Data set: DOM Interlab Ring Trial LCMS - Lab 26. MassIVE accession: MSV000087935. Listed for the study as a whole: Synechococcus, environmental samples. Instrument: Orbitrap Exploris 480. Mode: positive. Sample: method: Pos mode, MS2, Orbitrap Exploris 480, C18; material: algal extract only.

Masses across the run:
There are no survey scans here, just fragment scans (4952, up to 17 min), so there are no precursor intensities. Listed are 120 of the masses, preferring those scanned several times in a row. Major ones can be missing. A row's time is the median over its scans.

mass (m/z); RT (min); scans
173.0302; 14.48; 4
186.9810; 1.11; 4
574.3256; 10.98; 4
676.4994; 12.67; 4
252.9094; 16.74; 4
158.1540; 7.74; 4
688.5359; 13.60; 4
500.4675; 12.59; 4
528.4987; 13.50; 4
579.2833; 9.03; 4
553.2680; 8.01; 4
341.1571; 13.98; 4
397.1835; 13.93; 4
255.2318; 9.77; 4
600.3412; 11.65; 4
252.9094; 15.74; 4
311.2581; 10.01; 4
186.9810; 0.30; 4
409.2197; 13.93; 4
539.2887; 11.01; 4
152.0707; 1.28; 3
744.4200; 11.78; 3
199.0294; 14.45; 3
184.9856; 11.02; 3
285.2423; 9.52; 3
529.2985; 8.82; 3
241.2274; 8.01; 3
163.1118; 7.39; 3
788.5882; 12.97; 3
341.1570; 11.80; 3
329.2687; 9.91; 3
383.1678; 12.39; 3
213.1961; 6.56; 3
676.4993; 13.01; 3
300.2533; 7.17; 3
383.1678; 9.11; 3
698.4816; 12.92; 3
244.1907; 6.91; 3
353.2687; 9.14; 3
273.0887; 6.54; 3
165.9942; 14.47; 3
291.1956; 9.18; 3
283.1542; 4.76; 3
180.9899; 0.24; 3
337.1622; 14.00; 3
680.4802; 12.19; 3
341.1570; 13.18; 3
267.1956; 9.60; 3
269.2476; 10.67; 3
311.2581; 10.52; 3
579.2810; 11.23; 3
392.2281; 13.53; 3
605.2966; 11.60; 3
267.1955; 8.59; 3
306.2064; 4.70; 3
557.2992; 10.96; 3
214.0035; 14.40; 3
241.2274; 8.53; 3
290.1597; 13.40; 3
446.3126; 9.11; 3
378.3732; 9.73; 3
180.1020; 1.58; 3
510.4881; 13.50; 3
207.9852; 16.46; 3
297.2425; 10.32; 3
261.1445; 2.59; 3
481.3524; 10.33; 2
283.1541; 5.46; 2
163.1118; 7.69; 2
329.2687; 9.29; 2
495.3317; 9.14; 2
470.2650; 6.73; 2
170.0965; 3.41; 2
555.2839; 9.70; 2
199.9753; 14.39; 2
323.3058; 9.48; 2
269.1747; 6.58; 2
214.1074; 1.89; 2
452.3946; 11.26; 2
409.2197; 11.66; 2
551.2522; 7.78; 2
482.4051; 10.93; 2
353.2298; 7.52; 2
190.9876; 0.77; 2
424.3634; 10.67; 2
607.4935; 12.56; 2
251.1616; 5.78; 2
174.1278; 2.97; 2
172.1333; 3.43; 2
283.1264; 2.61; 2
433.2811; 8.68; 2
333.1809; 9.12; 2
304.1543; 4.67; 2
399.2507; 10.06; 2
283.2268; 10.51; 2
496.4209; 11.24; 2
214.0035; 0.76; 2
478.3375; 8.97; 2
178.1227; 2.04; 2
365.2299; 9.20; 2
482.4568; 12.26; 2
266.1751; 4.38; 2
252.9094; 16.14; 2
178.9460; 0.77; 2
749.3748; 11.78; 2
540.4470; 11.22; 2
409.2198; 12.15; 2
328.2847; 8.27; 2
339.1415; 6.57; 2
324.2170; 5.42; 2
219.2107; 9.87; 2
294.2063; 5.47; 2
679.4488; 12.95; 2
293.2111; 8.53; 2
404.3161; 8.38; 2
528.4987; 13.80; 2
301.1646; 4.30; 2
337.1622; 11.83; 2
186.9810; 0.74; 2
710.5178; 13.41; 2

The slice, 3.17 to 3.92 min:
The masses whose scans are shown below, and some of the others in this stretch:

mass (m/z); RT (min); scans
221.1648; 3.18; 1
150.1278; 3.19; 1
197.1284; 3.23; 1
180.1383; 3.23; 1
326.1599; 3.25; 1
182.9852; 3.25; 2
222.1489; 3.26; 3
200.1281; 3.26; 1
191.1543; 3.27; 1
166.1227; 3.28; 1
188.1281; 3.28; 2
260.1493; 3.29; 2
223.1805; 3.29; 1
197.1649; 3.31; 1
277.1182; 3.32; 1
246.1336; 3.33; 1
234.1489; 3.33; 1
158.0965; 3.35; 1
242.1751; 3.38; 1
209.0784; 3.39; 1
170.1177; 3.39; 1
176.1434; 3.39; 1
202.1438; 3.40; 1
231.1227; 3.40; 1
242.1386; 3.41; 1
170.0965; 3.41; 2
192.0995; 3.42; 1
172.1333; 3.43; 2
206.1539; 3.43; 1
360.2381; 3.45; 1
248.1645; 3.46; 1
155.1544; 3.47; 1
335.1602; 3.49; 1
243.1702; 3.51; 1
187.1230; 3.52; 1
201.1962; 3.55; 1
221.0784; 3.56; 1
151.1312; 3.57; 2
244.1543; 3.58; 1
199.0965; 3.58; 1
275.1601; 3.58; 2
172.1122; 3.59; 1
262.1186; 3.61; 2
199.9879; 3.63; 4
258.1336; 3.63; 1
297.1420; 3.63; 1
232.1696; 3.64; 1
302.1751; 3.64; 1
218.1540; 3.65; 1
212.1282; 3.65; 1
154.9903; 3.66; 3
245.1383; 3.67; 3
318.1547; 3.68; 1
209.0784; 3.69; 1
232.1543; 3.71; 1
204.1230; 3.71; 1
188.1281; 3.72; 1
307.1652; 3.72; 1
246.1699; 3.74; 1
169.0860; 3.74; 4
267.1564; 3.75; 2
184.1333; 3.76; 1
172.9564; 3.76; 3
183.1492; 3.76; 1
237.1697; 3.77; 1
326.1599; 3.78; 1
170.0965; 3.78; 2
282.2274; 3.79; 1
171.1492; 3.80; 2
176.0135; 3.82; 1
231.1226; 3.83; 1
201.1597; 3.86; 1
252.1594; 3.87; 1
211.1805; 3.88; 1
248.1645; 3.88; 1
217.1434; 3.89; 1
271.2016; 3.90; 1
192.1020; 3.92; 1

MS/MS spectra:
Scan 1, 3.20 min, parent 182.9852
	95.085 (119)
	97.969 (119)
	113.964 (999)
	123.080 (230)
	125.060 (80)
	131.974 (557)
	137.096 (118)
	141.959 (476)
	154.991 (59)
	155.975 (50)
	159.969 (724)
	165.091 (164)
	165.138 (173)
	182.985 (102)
Reads as inorganic or metal-containing ion. A better scan would help confirm this.

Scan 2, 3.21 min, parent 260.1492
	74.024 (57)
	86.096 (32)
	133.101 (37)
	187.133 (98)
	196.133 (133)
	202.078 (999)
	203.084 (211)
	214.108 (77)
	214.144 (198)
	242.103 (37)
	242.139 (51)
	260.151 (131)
Ion formula probably C12H22NO5+. Another ion of the same compound would help confirm this. Some main peaks are unassigned, so the spectrum may be mixed.

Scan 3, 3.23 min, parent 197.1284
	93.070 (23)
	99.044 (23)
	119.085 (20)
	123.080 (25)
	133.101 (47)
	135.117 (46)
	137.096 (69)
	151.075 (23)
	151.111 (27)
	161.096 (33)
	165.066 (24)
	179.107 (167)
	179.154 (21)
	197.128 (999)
Ion formula probably C10H17N2O2+. Another ion of the same compound would help confirm this.

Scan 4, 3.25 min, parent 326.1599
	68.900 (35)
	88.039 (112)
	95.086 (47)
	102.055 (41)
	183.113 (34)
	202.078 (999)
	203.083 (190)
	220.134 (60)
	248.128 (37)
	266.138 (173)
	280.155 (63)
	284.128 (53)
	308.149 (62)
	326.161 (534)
Ion formula probably C16H24NO6+. A better scan would help confirm this.

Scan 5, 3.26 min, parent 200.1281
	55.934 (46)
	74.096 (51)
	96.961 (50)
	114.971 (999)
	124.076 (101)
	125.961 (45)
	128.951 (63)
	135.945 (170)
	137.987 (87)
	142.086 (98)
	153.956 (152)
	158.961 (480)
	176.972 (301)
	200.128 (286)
Ion formula probably C10H18NO3+. Another ion of the same compound would help confirm this. Some main peaks are unassigned, so the spectrum may be mixed.

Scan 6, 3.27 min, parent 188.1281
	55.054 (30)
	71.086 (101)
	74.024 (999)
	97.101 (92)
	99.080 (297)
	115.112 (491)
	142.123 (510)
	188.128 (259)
Tentatively 2-amino-4-oxononanoic acid, CCCCCC(=O)CC(N)C(=O)O (C9H17NO3, [M+H]+). Likely class: Carboxylic acids and derivatives.
Chance of each structure for C9H17NO3 [M+H]+:
- 2-amino-4-oxononanoic acid, CCCCCC(=O)CC(N)C(=O)O 69%
- other 31%
Assigned peaks:
- 71.086 C5H11+
- 74.024 C2H4NO2+
- 97.101 C7H13+ (loss of C2H5NO3)
- 99.080 C6H11O+ (loss of C3H7NO2)
- 115.112 C7H15O+ (loss of C2H3NO2)
- 142.123 C8H16NO+ (loss of CH2O2)
- 188.128 C9H18NO3+ (precursor)

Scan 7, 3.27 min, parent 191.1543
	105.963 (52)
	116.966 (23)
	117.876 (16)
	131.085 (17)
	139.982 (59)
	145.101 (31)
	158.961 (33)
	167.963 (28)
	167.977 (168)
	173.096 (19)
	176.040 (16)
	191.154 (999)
Low-mass fragments fit 145.101 C11H13+, 131.085 C10H11+. No formula scored well. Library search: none.

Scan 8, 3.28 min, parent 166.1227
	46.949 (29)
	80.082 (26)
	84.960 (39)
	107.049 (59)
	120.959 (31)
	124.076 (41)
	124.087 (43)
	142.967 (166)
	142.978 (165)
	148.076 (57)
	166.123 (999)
Ion formula probably C10H16NO+.

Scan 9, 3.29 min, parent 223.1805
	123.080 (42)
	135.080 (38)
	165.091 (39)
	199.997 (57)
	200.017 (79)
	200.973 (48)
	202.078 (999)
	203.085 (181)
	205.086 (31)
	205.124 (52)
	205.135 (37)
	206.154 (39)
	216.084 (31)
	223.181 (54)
Ion formula probably C13H23N2O+. This spectrum alone may not be enough to confirm it. Some main peaks are unassigned, so the spectrum may be mixed.

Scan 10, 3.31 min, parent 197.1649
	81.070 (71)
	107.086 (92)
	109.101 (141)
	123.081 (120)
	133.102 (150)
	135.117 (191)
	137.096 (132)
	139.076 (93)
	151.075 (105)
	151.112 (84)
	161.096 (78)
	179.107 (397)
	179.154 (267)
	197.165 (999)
Ion formula probably C11H21N2O+.
Assigned peaks:
- 81.070 C6H9+
- 107.086 C8H11+ (loss of C3H10N2O)
- 109.101 C8H13+ (loss of C3H8N2O)
- 123.081 C8H11O+ (loss of C3H10N2)
- 133.102 C10H13+
- 135.117 C10H15+ (loss of CH6N2O)
- 137.096 C9H13O+ (loss of C2H8N2)
- 151.112 C10H15O+ (loss of CH6N2)
- 179.154 C11H19N2+ (loss of H2O)
- 197.165 C11H21N2O+ (precursor)

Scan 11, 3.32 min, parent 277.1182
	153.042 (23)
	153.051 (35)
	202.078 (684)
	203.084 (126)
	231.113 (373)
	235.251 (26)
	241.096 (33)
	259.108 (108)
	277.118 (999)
Ion formula probably C14H17N2O4+.

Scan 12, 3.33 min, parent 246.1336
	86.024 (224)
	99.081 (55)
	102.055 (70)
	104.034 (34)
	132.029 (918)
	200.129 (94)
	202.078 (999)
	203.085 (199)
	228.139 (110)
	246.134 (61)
Low-mass fragments fit 102.055 C4H8NO2+, 99.081 C6H11O+, 86.024 C3H4NO2+. No formula scored well. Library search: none.

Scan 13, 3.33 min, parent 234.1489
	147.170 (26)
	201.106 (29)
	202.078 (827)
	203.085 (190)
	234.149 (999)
Ion formula probably C14H20NO2+.

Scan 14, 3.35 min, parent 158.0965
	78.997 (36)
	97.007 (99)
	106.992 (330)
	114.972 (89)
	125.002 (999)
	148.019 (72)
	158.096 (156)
Composition C11H12N+; not identified further. Another ion of the same compound would help confirm this. Some main peaks are unassigned, so the spectrum may be mixed.

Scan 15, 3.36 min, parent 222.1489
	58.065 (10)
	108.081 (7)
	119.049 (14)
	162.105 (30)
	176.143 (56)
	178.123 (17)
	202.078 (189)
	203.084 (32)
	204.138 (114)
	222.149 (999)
Composition C13H20NO2+; not identified further. A better scan would help confirm this.

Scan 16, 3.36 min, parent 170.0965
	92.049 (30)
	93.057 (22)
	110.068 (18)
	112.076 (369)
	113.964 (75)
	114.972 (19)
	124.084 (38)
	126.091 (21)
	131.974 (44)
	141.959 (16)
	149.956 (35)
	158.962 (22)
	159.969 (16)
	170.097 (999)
Ion formula probably C12H12N+. This spectrum alone may not be enough to confirm it.

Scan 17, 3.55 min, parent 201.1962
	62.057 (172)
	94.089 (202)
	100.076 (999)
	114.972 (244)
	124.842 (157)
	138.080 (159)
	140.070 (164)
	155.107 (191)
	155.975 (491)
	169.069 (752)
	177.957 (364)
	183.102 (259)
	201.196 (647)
Low-mass fragments fit 100.076 C5H10NO+. No formula scored well. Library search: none.

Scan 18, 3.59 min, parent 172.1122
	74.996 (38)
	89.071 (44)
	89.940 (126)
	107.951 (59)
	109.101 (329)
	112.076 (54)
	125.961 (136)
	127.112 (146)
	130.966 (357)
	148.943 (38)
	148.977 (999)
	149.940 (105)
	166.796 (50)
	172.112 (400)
Reads as inorganic or metal-containing ion.

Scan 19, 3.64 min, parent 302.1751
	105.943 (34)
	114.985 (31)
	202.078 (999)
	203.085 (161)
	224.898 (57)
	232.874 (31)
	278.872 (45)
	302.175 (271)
Ranked ion formulas (unconfirmed): C18H24NO3+, score 0.23. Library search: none.

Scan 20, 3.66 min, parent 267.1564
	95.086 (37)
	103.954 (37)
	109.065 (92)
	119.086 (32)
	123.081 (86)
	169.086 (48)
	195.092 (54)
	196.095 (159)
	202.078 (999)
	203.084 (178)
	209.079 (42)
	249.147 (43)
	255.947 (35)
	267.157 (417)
No formula scored well. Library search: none.

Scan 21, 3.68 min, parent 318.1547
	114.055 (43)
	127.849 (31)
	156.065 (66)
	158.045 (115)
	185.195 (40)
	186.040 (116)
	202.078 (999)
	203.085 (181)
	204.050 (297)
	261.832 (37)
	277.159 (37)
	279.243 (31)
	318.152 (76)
Low-mass fragments fit 158.045 C6H8NO4+, 156.065 C7H10NO3+. No formula scored well. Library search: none.

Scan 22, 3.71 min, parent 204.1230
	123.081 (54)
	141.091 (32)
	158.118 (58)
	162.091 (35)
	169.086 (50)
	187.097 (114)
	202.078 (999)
Ion formula probably C9H18NO4+. Some main peaks are unassigned, so the spectrum may be mixed.

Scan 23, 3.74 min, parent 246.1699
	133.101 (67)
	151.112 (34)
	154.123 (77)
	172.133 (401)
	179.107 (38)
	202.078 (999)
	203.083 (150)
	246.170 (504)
Ion formula probably C12H24NO4+. This spectrum alone may not be enough to confirm it.

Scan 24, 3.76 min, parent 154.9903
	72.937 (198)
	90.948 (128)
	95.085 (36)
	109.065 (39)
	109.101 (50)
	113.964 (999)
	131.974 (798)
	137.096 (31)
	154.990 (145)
Reads as inorganic or metal-containing ion.

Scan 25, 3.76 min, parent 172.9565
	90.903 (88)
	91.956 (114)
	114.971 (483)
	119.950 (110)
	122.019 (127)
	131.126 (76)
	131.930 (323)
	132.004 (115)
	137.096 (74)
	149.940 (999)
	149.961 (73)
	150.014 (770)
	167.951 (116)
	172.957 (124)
Reads as inorganic or metal-containing ion.

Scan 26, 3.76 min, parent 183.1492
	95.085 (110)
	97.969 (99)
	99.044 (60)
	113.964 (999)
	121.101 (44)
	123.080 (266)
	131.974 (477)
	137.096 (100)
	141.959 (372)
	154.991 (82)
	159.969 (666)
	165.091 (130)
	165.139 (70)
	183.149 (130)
Ion formula probably C10H19N2O+. Some main peaks are unassigned, so the spectrum may be mixed.

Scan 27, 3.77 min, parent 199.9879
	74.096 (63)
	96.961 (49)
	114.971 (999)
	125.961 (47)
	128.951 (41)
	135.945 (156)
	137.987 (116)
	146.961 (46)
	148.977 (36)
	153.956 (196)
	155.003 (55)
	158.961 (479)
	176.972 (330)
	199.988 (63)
Reads as inorganic or metal-containing ion.

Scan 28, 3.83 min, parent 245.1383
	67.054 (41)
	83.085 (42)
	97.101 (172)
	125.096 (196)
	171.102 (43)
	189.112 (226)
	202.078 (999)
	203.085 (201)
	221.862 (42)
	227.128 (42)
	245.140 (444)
Composition C12H21O5+; not identified further. Another ion of the same compound would help confirm this. Some main peaks are unassigned, so the spectrum may be mixed.

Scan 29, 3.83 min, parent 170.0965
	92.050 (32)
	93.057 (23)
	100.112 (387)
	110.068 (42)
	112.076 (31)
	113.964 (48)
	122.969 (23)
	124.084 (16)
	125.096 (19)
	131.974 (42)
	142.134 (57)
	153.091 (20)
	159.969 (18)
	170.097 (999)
Ion formula probably C12H12N+. This spectrum alone may not be enough to confirm it.

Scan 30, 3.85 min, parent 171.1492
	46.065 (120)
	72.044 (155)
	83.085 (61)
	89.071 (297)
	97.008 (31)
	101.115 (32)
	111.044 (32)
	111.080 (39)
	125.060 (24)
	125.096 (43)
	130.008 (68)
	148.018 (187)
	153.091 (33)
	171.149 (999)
Ion C9H19N2O+, likely [M+H]+ of C9H18N2O; structure open.
Chance of each structure for C9H18N2O [M+H]+:
- 3-Cyclohexyl-1,1-dimethylurea, CN(C)C(=O)NC1CCCCC1 44%
- other 56%
Assigned peaks:
- 46.065 C2H8N+
- 72.044 C3H6NO+ (loss of C6H13N)
- 83.085 C6H11+ (loss of C3H8N2O)
- 89.071 C3H9N2O+ (loss of C6H10)
- 111.080 C7H11O+ (loss of C2H8N2)
- 125.096 C8H13O+ (loss of CH6N2)
- 171.149 C9H19N2O+ (precursor)

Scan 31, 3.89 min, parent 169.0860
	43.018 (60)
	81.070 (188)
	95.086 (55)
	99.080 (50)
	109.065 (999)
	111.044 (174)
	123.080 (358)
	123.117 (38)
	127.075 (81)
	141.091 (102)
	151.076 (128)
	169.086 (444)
Ion C9H13O3+, likely [M+H]+ of C9H12O3; structure open.
Chance of each structure for C9H12O3 [M+H]+:
- 3-methyl-2-(3-oxobutyl)-2H-furan-5-one, CC(=O)CCC1OC(=O)C=C1C 27%
- 3,5-dimethyl-5-(2-oxopropyl)furan-2-one, CC(=O)CC1(C)C=C(C)C(=O)O1 14%
- CC(=O)CCC1=C(C)COC1=O (in silico) 5%
- other 54%
Assigned peaks:
- 43.018 C2H3O+
- 81.070 C6H9+ (loss of C3H4O3)
- 95.086 C7H11+ (loss of C2H2O3)
- 99.080 C6H11O+ (loss of C3H2O2)
- 109.065 C7H9O+ (loss of C2H4O2)
- 111.044 C6H7O2+ (loss of C3H6O)
- 123.080 C8H11O+ (loss of CH2O2)
- 127.075 C7H11O2+ (loss of C2H2O)
- 141.091 C8H13O2+ (loss of CO)
- 151.076 C9H11O2+ (loss of H2O)
- 169.086 C9H13O3+ (precursor)

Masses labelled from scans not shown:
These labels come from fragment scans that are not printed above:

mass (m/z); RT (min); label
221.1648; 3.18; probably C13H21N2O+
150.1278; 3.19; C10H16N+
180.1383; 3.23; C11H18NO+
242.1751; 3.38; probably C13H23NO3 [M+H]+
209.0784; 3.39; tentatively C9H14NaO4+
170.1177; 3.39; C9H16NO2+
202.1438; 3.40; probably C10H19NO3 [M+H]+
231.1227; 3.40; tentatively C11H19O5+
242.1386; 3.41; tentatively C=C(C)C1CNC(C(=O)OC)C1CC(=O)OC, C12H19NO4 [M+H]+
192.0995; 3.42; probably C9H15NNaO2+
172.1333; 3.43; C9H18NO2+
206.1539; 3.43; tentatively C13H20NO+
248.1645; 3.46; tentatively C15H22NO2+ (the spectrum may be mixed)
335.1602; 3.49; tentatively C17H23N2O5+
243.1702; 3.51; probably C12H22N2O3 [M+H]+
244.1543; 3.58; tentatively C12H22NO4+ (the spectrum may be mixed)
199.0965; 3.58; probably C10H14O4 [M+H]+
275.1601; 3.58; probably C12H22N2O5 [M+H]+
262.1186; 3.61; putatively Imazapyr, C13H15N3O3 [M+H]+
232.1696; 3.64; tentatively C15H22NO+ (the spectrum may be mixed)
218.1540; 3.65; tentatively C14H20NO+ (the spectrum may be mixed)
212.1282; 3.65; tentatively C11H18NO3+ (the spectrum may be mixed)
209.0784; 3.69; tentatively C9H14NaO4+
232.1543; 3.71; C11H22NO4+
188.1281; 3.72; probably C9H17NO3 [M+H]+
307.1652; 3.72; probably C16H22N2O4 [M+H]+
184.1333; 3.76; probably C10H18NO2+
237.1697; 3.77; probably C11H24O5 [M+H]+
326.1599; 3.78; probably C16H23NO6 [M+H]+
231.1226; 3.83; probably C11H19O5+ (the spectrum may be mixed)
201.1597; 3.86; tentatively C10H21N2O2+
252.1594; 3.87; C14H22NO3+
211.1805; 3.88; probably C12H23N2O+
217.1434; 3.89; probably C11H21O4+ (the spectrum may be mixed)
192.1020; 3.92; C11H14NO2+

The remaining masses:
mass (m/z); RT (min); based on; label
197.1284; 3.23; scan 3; tentatively C10H17N2O2+
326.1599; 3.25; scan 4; tentatively C16H24NO6+
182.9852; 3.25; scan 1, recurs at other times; probably an inorganic or metal-containing ion (perhaps background, or a peak's tail)
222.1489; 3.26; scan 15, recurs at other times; probably C13H20NO2+ (perhaps background, or a peak's tail)
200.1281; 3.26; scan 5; tentatively C10H18NO3+ (the spectrum may be mixed)
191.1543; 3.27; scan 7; unknown
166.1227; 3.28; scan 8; tentatively C10H16NO+
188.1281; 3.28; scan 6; tentatively 2-amino-4-oxononanoic acid, C9H17NO3 [M+H]+
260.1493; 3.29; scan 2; tentatively C12H22NO5+ (the spectrum may be mixed)
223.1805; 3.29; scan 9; tentatively C13H23N2O+ (the spectrum may be mixed)
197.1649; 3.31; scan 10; tentatively C11H21N2O+
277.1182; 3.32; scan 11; tentatively C14H17N2O4+
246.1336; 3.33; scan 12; unknown
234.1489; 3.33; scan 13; tentatively C14H20NO2+
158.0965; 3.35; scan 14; probably C11H12N+ (the spectrum may be mixed)
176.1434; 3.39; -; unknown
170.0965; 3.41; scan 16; tentatively C12H12N+
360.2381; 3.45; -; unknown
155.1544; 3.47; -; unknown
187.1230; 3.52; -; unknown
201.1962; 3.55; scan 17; unknown
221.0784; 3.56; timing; probably [M+Na]+ of the molecule that gives 199.0965 (C10H14O4)
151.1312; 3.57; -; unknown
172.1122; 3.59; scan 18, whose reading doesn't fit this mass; unknown
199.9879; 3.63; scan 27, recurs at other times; probably an inorganic or metal-containing ion (perhaps background, or a peak's tail)
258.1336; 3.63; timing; probably [M+H-NH3]+ of the molecule that gives 275.1601 (C12H22N2O5)
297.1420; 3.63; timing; probably [M+Na]+ of the molecule that gives 275.1601 (C12H22N2O5)
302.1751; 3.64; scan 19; unknown
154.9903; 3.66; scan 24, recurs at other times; probably an inorganic or metal-containing ion (perhaps background, or a peak's tail)
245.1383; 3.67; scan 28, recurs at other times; probably C12H21O5+ (the spectrum may be mixed) (perhaps background, or a peak's tail)
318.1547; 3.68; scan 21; unknown
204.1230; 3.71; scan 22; tentatively C9H18NO4+ (the spectrum may be mixed)
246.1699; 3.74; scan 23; tentatively C12H24NO4+
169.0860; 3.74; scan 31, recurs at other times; probably C9H12O3 [M+H]+ (perhaps background, or a peak's tail)
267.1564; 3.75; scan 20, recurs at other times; unknown (perhaps background, or a peak's tail)
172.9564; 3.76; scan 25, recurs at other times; probably an inorganic or metal-containing ion (perhaps background, or a peak's tail)
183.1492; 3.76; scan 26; tentatively C10H19N2O+ (the spectrum may be mixed)
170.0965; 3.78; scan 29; tentatively C12H12N+
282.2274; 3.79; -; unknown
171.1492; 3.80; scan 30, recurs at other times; probably C9H18N2O [M+H]+ (perhaps background, or a peak's tail)
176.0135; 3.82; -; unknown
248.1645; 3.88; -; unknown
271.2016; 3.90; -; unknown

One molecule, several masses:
- At 3.58 min, 2 masses probably come from one molecule, C10H14O4: 199.0965 [M+H]+ and 221.0784 [M+Na]+.
- At 3.58 min, 3 masses probably come from one molecule, C12H22N2O5: 275.1601 [M+H]+, 297.1420 [M+Na]+ and 258.1336 [M+H-NH3]+.